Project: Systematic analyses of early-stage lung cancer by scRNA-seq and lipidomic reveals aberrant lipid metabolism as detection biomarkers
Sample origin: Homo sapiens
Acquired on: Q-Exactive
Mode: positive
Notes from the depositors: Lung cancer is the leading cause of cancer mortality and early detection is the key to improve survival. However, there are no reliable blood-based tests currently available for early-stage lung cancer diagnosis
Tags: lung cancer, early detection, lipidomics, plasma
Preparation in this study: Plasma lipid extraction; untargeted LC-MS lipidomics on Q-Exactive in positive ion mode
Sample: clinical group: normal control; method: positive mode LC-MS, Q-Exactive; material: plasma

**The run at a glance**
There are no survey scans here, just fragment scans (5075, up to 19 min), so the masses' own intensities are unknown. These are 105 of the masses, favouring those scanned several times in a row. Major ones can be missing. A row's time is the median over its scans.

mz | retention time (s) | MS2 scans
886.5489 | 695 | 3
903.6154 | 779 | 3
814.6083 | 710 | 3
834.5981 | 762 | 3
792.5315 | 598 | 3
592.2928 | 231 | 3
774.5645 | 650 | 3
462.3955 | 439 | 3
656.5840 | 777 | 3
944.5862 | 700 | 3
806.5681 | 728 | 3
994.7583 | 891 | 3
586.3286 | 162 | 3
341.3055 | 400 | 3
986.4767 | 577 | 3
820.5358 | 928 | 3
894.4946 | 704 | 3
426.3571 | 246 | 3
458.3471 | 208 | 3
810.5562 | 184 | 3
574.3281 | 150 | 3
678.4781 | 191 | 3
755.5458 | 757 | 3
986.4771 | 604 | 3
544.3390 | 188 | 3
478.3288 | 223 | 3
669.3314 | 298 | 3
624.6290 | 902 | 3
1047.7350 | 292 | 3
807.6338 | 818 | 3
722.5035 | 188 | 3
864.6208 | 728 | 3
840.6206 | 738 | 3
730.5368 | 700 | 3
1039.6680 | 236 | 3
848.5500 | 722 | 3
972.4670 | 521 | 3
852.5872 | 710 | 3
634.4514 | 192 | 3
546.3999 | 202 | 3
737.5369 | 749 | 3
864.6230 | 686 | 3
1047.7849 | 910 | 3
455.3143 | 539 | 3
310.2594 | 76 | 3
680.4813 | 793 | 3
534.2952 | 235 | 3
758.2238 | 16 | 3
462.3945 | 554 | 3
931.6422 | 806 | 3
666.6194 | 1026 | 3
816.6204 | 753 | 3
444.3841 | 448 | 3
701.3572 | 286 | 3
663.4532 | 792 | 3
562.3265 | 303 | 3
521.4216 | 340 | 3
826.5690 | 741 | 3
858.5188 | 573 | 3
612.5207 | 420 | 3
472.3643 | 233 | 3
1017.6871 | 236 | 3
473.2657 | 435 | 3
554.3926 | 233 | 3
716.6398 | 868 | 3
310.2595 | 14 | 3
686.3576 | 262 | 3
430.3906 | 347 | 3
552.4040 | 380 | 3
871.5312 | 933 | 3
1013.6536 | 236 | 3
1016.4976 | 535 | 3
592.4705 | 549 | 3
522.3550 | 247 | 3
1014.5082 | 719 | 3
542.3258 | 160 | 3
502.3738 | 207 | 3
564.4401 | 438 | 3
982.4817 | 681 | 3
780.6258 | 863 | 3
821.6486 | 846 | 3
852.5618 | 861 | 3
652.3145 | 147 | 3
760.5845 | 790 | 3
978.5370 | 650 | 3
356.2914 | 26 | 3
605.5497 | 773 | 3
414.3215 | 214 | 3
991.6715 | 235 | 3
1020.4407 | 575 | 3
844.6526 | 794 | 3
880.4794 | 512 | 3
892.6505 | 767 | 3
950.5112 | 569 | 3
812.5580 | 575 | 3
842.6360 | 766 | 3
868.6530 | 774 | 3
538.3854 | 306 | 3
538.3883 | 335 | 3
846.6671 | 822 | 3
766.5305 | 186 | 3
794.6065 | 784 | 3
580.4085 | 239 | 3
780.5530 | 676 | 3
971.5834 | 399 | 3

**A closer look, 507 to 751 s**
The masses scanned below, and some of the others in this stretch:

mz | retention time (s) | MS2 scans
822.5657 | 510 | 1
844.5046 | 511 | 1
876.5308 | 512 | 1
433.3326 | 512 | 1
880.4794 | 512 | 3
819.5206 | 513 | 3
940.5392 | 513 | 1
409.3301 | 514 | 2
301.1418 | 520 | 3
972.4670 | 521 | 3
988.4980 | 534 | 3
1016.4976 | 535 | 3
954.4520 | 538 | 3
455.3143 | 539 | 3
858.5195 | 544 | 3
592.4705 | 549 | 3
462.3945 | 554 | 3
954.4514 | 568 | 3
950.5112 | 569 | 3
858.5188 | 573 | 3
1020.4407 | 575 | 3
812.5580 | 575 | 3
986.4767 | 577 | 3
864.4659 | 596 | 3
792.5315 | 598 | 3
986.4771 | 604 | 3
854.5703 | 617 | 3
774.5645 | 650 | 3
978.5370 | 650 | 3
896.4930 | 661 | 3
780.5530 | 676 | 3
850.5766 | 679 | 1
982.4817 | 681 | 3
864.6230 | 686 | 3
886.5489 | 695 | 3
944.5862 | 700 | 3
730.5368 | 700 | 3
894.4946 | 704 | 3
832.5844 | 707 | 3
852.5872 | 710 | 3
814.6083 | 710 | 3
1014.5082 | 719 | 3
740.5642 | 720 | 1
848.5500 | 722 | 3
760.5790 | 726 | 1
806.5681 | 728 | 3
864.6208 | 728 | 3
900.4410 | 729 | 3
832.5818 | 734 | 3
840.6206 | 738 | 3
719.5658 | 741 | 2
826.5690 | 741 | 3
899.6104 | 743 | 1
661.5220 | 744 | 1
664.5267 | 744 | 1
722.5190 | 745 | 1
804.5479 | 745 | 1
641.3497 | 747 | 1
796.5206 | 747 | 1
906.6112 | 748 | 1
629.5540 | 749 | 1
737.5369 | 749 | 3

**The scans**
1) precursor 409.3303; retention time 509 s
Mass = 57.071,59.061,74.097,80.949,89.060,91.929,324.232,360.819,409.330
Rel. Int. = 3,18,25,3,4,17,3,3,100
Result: Low-mass fragments fit 89.060 C4H9O2+, 74.097 C4H12N+, 59.061 C2H7N2+, 57.071 C4H9+.

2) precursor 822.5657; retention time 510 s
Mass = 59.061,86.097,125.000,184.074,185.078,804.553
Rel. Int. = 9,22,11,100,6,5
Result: Likely formula C46H80NO9P ([M+H]+, ion C46H81NO9P+). Likely class: Glycerophospholipids.
Peak formulas, by exact mass: 804.553: C46H79NO8P+ (loss of H2O) | 125.000: C2H6O4P+ | 86.097: C5H12N+

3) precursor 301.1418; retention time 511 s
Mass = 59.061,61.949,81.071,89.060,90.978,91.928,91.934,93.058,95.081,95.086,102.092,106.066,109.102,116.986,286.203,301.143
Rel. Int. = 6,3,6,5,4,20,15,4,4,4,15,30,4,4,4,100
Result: Low-mass fragments fit 109.102 C8H13+, 106.066 C7H8N+, 95.086 C7H11+, 89.060 C4H9O2+, 81.071 C6H9+, 59.061 C2H7N2+.

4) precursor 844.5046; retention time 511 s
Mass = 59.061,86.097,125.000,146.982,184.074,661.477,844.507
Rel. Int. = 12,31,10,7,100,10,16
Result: Low-mass fragments fit 86.097 C5H12N+, 59.061 C2H7N2+.

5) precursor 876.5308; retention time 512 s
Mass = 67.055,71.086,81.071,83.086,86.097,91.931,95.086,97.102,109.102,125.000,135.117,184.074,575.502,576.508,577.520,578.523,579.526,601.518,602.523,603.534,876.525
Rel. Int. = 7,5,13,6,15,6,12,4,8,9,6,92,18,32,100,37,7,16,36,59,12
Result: Low-mass fragments fit 109.102 C8H13+, 95.086 C7H11+, 86.097 C5H12N+, 83.086 C6H11+, 81.071 C6H9+, 67.055 C5H7+.

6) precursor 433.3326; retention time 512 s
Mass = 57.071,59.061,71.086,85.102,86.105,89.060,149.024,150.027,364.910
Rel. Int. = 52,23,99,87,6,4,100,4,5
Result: Likely formula C27H44O4 ([M+H]+, ion C27H45O4+). Likely class: Benzene and substituted derivatives.
Structure candidates for C27H44O4 [M+H]+, most likely first: CC(C)CCCCCCCOC(=O)c1ccccc1C(=O)OCCCCCCC(C)C, p=0.14 | 2-O-decyl 1-O-nonyl benzene-1,2-dicarboxylate, CCCCCCCCCCOC(=O)c1ccccc1C(=O)OCCCCCCCCC, p=0.09 | something else, p=0.77
Peak formulas, by exact mass: 149.024: C8H5O3+ | 85.102: C6H13+ | 71.086: C5H11+ | 57.071: C4H9+

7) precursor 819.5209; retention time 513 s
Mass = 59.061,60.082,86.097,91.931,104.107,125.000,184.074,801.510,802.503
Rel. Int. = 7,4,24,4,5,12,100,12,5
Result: Mass differences fit H2O to 801.510. Low-mass fragments fit 104.107 C5H14NO+, 86.097 C5H12N+, 59.061 C2H7N2+.

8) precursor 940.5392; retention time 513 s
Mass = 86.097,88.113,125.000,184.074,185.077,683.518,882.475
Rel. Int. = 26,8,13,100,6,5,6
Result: Low-mass fragments fit 88.113 C5H14N+, 86.097 C5H12N+.

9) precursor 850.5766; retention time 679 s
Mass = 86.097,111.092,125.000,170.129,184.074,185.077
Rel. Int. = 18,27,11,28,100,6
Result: Low-mass fragments fit 111.092 C6H11N2+, 86.097 C5H12N+.

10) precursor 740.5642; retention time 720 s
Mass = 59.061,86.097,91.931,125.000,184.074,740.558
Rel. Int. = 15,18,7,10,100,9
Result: Likely the lipid PC O-34:4 (C42H78NO7P, [M+H]+).
Peak formulas, by exact mass: 740.558: C42H79NO7P+ precursor | 125.000: C2H6O4P+ | 86.097: C5H12N+

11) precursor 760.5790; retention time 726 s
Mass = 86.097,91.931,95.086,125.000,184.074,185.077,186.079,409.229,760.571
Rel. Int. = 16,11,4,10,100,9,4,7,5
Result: Low-mass fragments fit 86.097 C5H12N+. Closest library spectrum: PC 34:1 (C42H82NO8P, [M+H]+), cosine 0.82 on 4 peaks; too weak to name it.

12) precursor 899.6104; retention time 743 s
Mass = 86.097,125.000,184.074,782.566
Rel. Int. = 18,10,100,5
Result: Best ion formula, uncertain: C48H88N2O11P+. This ion alone may not settle the call.
Peak formulas, by exact mass: 782.566: C47H76NO8+ | 86.097: C5H12N+

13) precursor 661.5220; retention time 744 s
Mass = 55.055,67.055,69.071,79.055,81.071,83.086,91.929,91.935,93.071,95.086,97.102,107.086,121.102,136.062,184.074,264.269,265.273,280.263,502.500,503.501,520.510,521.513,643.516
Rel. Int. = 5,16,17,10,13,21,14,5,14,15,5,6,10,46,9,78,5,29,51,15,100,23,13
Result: Mass differences fit H2O to 643.516. Low-mass fragments fit 121.102 C9H13+, 107.086 C8H11+, 95.086 C7H11+, 93.071 C7H9+, 83.086 C6H11+, 81.071 C6H9+, 79.055 C6H7+, 69.071 C5H9+, 67.055 C5H7+.

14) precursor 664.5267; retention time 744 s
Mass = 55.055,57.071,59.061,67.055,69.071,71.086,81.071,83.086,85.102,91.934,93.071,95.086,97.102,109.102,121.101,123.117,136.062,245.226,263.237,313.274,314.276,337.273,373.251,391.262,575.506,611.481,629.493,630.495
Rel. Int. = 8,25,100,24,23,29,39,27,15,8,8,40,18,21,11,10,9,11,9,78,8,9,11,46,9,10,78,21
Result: Mass differences fit H2O + NH3 to 629.493. Low-mass fragments fit 123.117 C9H15+, 121.101 C9H13+, 109.102 C8H13+, 97.102 C7H13+, 95.086 C7H11+, 93.071 C7H9+, 85.102 C6H13+, 83.086 C6H11+, 81.071 C6H9+, 71.086 C5H11+, 69.071 C5H9+, 67.055 C5H7+, 59.061 C2H7N2+, 57.071 C4H9+, 55.055 C4H7+. Tentative formulas, best first: C38H70N3O6+ 0.13.

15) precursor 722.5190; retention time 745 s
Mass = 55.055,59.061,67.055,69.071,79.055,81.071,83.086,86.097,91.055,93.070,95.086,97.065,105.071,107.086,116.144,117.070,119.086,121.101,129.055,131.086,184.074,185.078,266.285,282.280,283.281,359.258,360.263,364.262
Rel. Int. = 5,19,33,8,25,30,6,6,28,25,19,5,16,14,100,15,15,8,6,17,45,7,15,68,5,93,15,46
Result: Best ion formula, uncertain: C41H73NO7P+. Likely class: Glycerophospholipids. This scan alone may not settle the call.
Peak formulas, by exact mass: 364.262: C18H39NO4P+ | 359.258: C23H35O3+ | 282.280: C18H36NO+ | 266.285: C18H36N+ | 131.086: C10H11+ | 129.055: C6H9O3+ | 121.101: C9H13+ | 119.086: C9H11+ | 117.070: C9H9+ | 116.144: C7H18N+ | 107.086: C8H11+ | 105.071: C8H9+ | 97.065: C6H9O+ | 95.086: C7H11+ | 93.070: C7H9+ | 91.055: C7H7+ | 86.097: C5H12N+ | 83.086: C6H11+ | 81.071: C6H9+ | 79.055: C6H7+ | 69.071: C5H9+ | 67.055: C5H7+ | 55.055: C4H7+

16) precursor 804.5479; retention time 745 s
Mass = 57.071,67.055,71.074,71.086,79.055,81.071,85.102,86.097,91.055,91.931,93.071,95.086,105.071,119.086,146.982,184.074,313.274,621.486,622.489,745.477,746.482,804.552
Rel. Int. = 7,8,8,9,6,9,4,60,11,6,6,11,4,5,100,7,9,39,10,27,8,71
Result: Tentatively the lipid PC 36:4 (C44H80NO8P, [M+Na]+).
Peak formulas, by exact mass: 804.552: C44H80NNaO8P+ precursor | 745.477: C41H71NaO8P+ (loss of C3H9N) | 313.274: C19H37O3+ | 146.982: C2H5NaO4P+ | 119.086: C9H11+ | 105.071: C8H9+ | 95.086: C7H11+ | 93.071: C7H9+ | 91.055: C7H7+ | 86.097: C5H12N+ | 85.102: C6H13+ | 81.071: C6H9+ | 79.055: C6H7+ | 71.086: C5H11+ | 67.055: C5H7+ | 57.071: C4H9+

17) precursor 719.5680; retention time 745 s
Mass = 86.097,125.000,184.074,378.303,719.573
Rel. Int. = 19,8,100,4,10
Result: Likely formula C39H79N2O7P ([M+H]+, ion C39H80N2O7P+).
Peak formulas, by exact mass: 719.573: C39H80N2O7P+ precursor | 378.303: C23H40NO3+ | 125.000: C2H6O4P+ | 86.097: C5H12N+

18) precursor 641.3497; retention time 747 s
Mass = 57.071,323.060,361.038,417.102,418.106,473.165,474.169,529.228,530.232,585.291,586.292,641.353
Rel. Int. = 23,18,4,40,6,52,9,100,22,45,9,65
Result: Mass differences fit C4H8 to 585.291. Low-mass fragments fit 57.071 C4H9+.

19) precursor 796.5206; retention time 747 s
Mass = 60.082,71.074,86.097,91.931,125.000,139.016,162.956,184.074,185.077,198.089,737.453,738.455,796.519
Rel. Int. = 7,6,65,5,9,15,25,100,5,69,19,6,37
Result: Best ion formula, uncertain: C42H80KNO8P+. This ion alone may not settle the call.
Peak formulas, by exact mass: 737.453: C39H71KO8P+ (loss of C3H9N) | 162.956: C2H5KO4P+ | 86.097: C5H12N+ | 60.082: C3H10N+

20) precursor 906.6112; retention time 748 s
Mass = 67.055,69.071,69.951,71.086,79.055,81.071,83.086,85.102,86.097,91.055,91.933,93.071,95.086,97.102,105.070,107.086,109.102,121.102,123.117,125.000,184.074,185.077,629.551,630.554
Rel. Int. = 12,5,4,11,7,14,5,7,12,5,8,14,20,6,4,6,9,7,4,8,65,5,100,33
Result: Ion formula C47H89NO13P+; adduct and structure open. This scan alone may not settle the call.
Peak formulas, by exact mass: 629.551: C41H73O4+ | 125.000: C2H6O4P+ | 123.117: C9H15+ | 121.102: C9H13+ | 109.102: C8H13+ | 107.086: C8H11+ | 105.070: C8H9+ | 97.102: C7H13+ | 95.086: C7H11+ | 93.071: C7H9+ | 91.055: C7H7+ | 85.102: C6H13+ | 83.086: C6H11+ | 81.071: C6H9+ | 79.055: C6H7+ | 71.086: C5H11+ | 69.071: C5H9+ | 67.055: C5H7+

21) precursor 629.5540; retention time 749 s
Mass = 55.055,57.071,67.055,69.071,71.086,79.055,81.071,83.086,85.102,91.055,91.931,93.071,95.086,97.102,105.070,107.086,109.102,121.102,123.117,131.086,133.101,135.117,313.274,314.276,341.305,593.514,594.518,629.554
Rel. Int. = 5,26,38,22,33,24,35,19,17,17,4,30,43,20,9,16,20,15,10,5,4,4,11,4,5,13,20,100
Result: Best ion formula, uncertain: C37H74NO6+. What was isolated is the M+1 isotope of that ion.

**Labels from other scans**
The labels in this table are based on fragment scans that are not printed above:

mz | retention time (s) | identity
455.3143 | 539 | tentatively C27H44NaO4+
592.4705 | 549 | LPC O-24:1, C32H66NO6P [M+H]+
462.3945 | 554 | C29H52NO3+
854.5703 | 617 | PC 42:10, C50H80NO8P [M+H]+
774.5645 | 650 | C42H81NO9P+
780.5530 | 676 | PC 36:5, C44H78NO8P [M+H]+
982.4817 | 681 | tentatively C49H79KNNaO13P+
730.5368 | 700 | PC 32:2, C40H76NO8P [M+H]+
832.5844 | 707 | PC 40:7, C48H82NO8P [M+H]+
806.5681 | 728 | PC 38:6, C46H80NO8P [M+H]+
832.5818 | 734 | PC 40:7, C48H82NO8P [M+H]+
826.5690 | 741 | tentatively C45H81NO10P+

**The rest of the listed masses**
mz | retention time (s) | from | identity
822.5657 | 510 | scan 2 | probably C46H80NO9P [M+H]+
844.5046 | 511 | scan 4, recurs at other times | unknown (perhaps background, or a peak's tail)
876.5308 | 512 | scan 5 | unknown
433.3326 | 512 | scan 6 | probably C27H44O4 [M+H]+
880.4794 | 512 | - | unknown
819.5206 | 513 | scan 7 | unknown
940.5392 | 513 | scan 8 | unknown
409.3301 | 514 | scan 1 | unknown
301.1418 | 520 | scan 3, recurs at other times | unknown (perhaps background, or a peak's tail)
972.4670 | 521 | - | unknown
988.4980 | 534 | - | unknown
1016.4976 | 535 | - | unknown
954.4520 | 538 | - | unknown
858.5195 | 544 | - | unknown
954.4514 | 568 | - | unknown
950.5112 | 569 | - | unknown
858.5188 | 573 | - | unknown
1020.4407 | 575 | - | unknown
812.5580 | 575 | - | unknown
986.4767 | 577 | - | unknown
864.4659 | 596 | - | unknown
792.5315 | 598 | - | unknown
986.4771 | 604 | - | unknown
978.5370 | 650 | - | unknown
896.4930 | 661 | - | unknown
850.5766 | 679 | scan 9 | unknown
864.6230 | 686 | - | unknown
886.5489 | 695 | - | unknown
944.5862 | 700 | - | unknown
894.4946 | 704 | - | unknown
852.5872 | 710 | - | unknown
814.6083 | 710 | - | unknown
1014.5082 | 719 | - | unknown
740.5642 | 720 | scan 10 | likely PC O-34:4, C42H78NO7P [M+H]+
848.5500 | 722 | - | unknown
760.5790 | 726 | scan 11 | unknown
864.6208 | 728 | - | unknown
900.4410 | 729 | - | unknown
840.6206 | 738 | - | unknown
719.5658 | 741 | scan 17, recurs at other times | probably C39H79N2O7P [M+H]+ (perhaps background, or a peak's tail)
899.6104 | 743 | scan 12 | tentatively C48H88N2O11P+
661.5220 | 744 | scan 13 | unknown
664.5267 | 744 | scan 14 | unknown
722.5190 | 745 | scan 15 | tentatively C41H73NO7P+
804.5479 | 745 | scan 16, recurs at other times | tentatively PC 36:4, C44H80NO8P [M+Na]+ (perhaps background, or a peak's tail)
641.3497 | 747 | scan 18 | unknown
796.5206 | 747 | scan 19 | tentatively C42H80KNO8P+
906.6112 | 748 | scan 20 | probably C47H89NO13P+
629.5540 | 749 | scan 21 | perhaps an isotope peak of C37H74NO6+
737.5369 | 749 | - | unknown